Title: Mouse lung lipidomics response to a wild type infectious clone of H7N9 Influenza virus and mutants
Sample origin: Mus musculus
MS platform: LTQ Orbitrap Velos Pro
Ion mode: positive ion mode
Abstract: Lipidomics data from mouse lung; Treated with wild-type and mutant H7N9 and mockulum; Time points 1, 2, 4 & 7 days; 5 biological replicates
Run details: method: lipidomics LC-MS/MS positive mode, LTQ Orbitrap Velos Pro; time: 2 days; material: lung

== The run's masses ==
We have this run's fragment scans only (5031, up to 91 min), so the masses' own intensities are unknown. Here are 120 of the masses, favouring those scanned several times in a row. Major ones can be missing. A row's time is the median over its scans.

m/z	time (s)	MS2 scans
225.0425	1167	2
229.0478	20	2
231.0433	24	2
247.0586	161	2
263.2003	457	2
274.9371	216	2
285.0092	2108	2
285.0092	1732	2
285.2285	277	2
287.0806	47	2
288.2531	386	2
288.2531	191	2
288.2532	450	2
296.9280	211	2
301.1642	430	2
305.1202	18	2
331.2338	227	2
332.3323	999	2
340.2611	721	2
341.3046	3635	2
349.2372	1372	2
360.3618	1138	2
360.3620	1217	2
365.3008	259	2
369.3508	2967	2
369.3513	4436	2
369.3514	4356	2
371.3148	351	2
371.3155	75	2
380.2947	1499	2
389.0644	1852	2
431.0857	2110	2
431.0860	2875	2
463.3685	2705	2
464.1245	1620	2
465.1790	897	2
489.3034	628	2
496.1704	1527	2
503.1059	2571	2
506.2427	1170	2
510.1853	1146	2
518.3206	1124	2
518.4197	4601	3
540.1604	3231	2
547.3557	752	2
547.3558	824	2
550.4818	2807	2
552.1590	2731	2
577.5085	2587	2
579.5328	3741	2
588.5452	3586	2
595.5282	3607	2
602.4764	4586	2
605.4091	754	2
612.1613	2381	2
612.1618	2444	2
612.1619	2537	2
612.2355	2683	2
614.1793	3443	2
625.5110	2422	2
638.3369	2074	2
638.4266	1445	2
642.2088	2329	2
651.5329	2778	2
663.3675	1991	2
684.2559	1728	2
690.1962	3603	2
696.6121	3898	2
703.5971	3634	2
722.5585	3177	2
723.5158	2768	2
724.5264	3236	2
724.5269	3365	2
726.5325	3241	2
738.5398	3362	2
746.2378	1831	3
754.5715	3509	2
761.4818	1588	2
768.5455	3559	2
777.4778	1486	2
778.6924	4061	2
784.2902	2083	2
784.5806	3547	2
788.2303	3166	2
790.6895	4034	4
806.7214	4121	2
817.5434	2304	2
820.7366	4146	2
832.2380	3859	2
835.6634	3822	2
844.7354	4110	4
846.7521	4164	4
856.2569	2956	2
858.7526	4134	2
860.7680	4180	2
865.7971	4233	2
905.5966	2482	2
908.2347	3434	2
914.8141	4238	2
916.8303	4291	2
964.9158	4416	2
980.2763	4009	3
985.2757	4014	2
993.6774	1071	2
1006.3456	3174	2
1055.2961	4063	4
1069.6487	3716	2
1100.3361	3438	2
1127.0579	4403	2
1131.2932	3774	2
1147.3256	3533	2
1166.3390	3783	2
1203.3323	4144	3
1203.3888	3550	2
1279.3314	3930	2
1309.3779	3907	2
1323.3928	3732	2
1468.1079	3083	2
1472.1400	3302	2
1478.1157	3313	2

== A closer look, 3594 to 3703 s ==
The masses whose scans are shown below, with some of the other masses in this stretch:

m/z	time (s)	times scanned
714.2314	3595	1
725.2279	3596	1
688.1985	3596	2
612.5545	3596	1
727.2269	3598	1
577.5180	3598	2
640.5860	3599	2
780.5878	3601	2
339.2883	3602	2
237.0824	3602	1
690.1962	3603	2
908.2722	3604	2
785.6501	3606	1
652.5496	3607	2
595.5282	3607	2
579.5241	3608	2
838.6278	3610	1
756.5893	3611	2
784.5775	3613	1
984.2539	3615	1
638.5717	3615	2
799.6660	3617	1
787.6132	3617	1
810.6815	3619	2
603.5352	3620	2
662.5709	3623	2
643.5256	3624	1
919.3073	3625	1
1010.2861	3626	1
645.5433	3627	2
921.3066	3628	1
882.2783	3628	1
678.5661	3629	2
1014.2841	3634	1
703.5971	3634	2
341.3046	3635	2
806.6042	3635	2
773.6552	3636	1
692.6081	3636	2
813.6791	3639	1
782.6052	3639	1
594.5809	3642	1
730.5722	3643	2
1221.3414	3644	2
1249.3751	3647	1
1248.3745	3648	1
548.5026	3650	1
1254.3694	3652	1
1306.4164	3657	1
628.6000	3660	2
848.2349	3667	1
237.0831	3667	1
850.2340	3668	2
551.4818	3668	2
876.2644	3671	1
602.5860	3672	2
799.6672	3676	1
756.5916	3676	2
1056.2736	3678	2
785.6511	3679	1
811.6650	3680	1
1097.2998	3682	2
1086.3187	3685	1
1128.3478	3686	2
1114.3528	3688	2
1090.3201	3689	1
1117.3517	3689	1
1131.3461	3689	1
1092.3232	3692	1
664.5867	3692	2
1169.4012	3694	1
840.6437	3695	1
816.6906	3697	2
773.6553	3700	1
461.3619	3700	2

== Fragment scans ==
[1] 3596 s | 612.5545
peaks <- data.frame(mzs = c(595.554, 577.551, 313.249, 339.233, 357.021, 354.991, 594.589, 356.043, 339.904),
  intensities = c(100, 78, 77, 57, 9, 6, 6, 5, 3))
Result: Ion formula probably C37H74NO5+. This scan alone may not settle the call. Some main peaks are unassigned, so the spectrum may be mixed.

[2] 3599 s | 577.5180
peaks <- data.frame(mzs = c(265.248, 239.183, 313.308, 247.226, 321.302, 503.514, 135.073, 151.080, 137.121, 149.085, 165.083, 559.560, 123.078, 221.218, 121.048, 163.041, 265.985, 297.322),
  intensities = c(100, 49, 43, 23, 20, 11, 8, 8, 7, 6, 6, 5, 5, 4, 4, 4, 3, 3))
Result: Ion formula probably C37H69O4+.

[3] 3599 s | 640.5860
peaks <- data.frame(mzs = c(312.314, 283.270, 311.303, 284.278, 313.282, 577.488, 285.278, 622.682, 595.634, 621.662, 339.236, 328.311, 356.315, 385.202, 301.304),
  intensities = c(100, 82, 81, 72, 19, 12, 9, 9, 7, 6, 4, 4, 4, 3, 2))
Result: Ion formula probably C39H78NO5+. Some main peaks are unassigned, so the spectrum may be mixed.

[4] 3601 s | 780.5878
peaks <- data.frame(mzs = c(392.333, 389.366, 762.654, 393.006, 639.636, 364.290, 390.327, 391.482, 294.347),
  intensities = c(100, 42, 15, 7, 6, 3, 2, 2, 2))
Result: Ion formula probably C45H83NO7P+.

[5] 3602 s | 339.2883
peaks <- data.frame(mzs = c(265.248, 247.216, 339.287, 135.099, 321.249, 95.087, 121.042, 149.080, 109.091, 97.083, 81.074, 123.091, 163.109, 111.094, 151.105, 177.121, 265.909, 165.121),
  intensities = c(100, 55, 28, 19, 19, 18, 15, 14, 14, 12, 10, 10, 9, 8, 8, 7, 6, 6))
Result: Composition C21H39O3+; not identified further. This scan alone may not settle the call. Some main peaks are unassigned, so the spectrum may be mixed.

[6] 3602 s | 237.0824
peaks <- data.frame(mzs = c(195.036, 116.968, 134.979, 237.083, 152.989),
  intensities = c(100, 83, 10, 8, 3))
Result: Likely inorganic or metal-containing ion.

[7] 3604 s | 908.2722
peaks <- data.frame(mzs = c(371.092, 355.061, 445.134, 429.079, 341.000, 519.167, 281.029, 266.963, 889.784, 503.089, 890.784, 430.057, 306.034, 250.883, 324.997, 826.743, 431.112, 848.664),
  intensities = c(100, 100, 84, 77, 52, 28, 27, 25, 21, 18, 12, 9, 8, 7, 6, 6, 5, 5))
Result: Likely siloxane background ion. This scan alone may not settle the call.

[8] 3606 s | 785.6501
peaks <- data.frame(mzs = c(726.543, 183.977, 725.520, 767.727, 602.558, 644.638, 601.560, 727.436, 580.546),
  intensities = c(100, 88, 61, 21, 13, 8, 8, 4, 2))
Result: Ion formula probably C45H90N2O6P+. Some main peaks are unassigned, so the spectrum may be mixed.

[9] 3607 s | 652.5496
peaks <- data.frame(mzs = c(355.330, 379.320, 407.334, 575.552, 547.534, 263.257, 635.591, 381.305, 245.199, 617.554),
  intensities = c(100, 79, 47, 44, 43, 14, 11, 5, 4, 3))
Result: Composition C39H74NO6+; not identified further. This scan alone may not settle the call.

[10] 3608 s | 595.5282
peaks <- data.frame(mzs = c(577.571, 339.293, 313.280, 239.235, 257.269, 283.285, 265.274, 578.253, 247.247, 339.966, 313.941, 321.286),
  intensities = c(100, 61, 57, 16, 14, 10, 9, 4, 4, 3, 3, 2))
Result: Ion formula probably C37H71O5+. Some main peaks are unassigned, so the spectrum may be mixed.

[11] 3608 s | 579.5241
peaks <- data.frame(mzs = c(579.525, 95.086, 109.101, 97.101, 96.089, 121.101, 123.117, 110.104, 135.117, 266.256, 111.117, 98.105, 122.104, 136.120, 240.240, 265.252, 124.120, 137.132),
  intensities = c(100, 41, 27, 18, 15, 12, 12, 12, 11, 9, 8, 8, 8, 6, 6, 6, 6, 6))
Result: Small ions: 137.132 C10H17+, 135.117 C10H15+, 123.117 C9H15+, 121.101 C9H13+, 111.117 C8H15+, 109.101 C8H13+, 97.101 C7H13+, 95.086 C7H11+.

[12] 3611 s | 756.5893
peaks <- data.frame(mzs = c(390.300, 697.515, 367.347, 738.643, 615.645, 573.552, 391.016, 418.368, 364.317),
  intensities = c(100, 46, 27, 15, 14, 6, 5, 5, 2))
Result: Composition C43H83NO7P+; not identified further. This scan alone may not settle the call.
Peak assignments: 390.300 = C24H40NO3+; 418.368 = C27H48NO2+; 697.515 = C40H74O7P+

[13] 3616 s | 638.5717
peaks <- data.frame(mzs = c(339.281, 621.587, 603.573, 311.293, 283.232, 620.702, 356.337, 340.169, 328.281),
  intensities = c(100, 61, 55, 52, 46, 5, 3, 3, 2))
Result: Ion formula probably C39H76NO5+. Some main peaks are unassigned, so the spectrum may be mixed.

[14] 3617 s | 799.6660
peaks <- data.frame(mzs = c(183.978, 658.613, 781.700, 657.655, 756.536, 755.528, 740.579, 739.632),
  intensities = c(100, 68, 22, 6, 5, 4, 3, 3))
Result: Ion formula probably C46H92N2O6P+. This scan alone may not settle the call.

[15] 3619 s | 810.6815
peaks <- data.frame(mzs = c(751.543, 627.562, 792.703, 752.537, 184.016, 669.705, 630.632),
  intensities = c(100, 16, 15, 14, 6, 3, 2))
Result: Ion formula probably C48H92NO8+. This scan alone may not settle the call. Some main peaks are unassigned, so the spectrum may be mixed.

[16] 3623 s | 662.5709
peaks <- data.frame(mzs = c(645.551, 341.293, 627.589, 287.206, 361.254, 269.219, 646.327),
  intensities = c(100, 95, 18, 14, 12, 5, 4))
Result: Composition C41H76NO5+; not identified further. This scan alone may not settle the call.

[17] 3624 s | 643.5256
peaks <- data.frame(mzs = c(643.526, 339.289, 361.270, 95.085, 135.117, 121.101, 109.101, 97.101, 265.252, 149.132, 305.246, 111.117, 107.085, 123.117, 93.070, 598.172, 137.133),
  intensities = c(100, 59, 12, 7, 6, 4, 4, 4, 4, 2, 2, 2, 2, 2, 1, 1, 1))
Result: Ion formula probably C39H72NaO5+.
Peak assignments: 95.085 = C7H11+; 97.101 = C7H13+; 109.101 = C8H13+; 121.101 = C9H13+; 135.117 = C10H15+; 149.132 = C11H17+; 265.252 = C18H33O+; 339.289 = C21H39O3+; 361.270 = C21H38NaO3+; 643.526 = C39H72NaO5+ precursor

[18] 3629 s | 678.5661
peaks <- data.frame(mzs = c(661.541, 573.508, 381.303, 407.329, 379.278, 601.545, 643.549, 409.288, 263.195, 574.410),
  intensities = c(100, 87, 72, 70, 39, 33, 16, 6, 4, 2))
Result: Ion formula probably C41H76NO6+.
Peak assignments: 573.508 = C34H69O6+; 601.545 = C39H71NO3+•; 661.541 = C41H73O6+

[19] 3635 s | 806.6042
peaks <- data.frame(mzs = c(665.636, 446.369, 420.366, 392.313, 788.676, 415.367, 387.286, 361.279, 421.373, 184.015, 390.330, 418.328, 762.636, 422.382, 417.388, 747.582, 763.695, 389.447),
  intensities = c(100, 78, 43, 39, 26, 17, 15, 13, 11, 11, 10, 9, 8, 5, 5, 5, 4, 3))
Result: Ion formula probably C47H85NO7P+.

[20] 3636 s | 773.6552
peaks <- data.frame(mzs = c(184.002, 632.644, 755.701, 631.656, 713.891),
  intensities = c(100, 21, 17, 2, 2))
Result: Ion formula probably C44H90N2O6P+. This scan alone may not settle the call.

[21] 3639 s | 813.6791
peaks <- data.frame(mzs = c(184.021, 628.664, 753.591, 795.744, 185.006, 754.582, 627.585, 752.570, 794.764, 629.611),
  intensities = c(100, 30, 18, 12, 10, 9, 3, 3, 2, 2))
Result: Ion formula probably C47H94N2O6P+. This scan alone may not settle the call. Some main peaks are unassigned, so the spectrum may be mixed.

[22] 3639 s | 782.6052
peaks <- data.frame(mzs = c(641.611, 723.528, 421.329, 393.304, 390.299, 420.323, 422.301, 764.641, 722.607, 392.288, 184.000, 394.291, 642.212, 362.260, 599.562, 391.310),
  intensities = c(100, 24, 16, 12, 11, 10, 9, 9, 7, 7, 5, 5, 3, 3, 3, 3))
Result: Ion formula probably C45H85NO7P+.
Peak assignments: 184.000 = C3H7NO6P+; 390.299 = C24H40NO3+; 393.304 = C27H39NO+•; 420.323 = C22H47NO4P+; 422.301 = C21H45NO5P+; 641.611 = C43H79NO2+•

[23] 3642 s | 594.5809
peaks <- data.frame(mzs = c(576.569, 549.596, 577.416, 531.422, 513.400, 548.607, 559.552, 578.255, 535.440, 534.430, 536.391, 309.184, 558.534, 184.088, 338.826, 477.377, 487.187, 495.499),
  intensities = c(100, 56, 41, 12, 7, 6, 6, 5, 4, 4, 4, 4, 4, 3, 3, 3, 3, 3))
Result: Ion formula probably C38H76NO3+.

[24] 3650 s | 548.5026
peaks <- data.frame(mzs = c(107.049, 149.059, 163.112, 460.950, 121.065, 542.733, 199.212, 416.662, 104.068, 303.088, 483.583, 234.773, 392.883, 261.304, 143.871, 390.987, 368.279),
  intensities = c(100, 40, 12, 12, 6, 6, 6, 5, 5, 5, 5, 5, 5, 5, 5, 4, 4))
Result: [M+NH4]+ of C35H62O3; probably Irganox 1076, CCCCCCCCCCCCCCCCCCOC(=O)CCc1cc(C(C)(C)C)c(O)c(C(C)(C)C)c1 or a near isomer. This scan alone may not settle the call.
Peak assignments: 107.049 = C7H7O+; 121.065 = C8H9O+; 149.059 = C9H9O2+; 163.112 = C11H15O+

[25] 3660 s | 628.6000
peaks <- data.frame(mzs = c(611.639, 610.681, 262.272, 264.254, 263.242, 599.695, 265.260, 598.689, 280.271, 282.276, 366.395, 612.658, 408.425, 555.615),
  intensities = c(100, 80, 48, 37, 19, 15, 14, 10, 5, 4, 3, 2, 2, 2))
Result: Composition C42H78NO2+; not identified further. This scan alone may not settle the call. Some main peaks are unassigned, so the spectrum may be mixed.

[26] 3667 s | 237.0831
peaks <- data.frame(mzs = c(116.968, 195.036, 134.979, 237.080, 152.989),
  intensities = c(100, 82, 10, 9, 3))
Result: Likely inorganic or metal-containing ion.

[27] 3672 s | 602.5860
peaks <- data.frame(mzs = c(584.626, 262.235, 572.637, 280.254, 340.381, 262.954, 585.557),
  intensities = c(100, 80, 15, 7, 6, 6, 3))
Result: Composition C40H76NO2+; not identified further. This scan alone may not settle the call. Some main peaks are unassigned, so the spectrum may be mixed.

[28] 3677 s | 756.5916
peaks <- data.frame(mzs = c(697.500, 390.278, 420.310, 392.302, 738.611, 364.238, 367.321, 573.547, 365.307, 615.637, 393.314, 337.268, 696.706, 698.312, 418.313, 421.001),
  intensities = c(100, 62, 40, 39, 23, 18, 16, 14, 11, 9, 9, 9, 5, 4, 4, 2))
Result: Ion formula probably C43H83NO7P+. This scan alone may not settle the call.

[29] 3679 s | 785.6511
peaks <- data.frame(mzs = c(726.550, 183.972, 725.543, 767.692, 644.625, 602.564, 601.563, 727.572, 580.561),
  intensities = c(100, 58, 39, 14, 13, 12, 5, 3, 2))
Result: Ion formula probably C45H90N2O6P+. This scan alone may not settle the call. Some main peaks are unassigned, so the spectrum may be mixed.

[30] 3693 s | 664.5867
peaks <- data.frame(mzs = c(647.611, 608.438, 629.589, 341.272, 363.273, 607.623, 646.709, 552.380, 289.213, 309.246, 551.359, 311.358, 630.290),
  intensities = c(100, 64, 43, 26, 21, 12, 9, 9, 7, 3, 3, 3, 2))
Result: Ion formula probably C41H78NO5+. This scan alone may not settle the call. Some main peaks are unassigned, so the spectrum may be mixed.

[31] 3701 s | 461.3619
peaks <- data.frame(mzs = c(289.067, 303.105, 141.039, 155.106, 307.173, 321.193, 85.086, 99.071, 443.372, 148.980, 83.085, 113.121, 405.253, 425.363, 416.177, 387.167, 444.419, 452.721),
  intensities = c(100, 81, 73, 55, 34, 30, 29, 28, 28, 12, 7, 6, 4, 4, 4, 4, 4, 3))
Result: Ion formula probably C29H49O4+. This scan alone may not settle the call. Some main peaks are unassigned, so the spectrum may be mixed.

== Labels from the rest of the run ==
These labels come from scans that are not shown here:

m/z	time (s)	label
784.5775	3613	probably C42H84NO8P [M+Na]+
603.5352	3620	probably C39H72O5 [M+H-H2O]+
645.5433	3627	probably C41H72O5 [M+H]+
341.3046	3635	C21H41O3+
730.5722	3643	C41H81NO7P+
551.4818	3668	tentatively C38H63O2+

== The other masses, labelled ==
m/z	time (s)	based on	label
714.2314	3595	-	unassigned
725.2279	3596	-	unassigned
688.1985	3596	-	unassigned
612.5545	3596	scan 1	tentatively C37H74NO5+ (the spectrum may be mixed)
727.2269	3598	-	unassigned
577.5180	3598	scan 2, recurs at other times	tentatively C37H69O4+ (perhaps background, or a peak's tail)
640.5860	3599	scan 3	tentatively C39H78NO5+ (the spectrum may be mixed)
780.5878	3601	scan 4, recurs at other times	tentatively C45H83NO7P+ (perhaps background, or a peak's tail)
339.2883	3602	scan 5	probably C21H39O3+ (the spectrum may be mixed)
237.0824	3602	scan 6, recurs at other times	probably an inorganic or metal-containing ion (perhaps background, or a peak's tail)
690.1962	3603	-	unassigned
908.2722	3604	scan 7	probably a siloxane background ion
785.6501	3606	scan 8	tentatively C45H90N2O6P+ (the spectrum may be mixed)
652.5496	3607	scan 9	probably C39H74NO6+
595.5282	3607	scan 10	tentatively C37H71O5+ (the spectrum may be mixed)
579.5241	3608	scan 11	unassigned
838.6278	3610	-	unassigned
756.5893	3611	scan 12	probably C43H83NO7P+
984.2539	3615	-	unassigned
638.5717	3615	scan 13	tentatively C39H76NO5+ (the spectrum may be mixed)
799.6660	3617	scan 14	tentatively C46H92N2O6P+
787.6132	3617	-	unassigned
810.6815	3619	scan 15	tentatively C48H92NO8+ (the spectrum may be mixed)
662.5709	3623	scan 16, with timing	probably [M+NH4]+ of the molecule that gives 645.5433 (C41H72O5)
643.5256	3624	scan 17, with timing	probably [M+Na]+ of the molecule that gives 603.5352 (C39H72O5)
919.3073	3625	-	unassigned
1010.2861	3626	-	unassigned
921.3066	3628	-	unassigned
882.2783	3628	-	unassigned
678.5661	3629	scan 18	tentatively C41H76NO6+
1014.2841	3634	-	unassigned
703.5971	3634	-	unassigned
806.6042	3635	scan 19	tentatively C47H85NO7P+
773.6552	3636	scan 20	tentatively C44H90N2O6P+
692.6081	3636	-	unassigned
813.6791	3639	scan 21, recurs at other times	tentatively C47H94N2O6P+ (the spectrum may be mixed) (perhaps background, or a peak's tail)
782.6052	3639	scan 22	tentatively C45H85NO7P+
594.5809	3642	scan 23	tentatively C38H76NO3+
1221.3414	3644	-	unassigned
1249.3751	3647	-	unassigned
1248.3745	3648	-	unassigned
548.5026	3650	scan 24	likely Irganox 1076 or an isomer, C35H62O3 [M+NH4]+, usually a lab contaminant
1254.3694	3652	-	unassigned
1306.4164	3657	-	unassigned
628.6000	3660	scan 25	probably C42H78NO2+ (the spectrum may be mixed)
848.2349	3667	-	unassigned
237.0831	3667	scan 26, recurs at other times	probably an inorganic or metal-containing ion (perhaps background, or a peak's tail)
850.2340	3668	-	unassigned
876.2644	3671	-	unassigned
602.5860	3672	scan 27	probably C40H76NO2+ (the spectrum may be mixed)
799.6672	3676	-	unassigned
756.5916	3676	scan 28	tentatively C43H83NO7P+
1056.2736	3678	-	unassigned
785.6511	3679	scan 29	tentatively C45H90N2O6P+ (the spectrum may be mixed)
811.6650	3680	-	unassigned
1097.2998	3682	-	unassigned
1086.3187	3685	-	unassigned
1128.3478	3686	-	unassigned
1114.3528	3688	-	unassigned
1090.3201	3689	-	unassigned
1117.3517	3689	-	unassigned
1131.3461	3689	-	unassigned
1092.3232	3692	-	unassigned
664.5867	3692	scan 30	tentatively C41H78NO5+ (the spectrum may be mixed)
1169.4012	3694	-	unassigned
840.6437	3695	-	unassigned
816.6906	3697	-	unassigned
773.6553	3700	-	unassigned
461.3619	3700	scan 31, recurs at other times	tentatively C29H49O4+ (the spectrum may be mixed) (perhaps background, or a peak's tail)

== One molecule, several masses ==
- At 3620 s, 2 masses probably come from one molecule, C39H72O5: 603.5352 [M+H-H2O]+ and 643.5256 [M+Na]+.
- At 3627 s, 2 masses probably come from one molecule, C41H72O5: 645.5433 [M+H]+ and 662.5709 [M+NH4]+.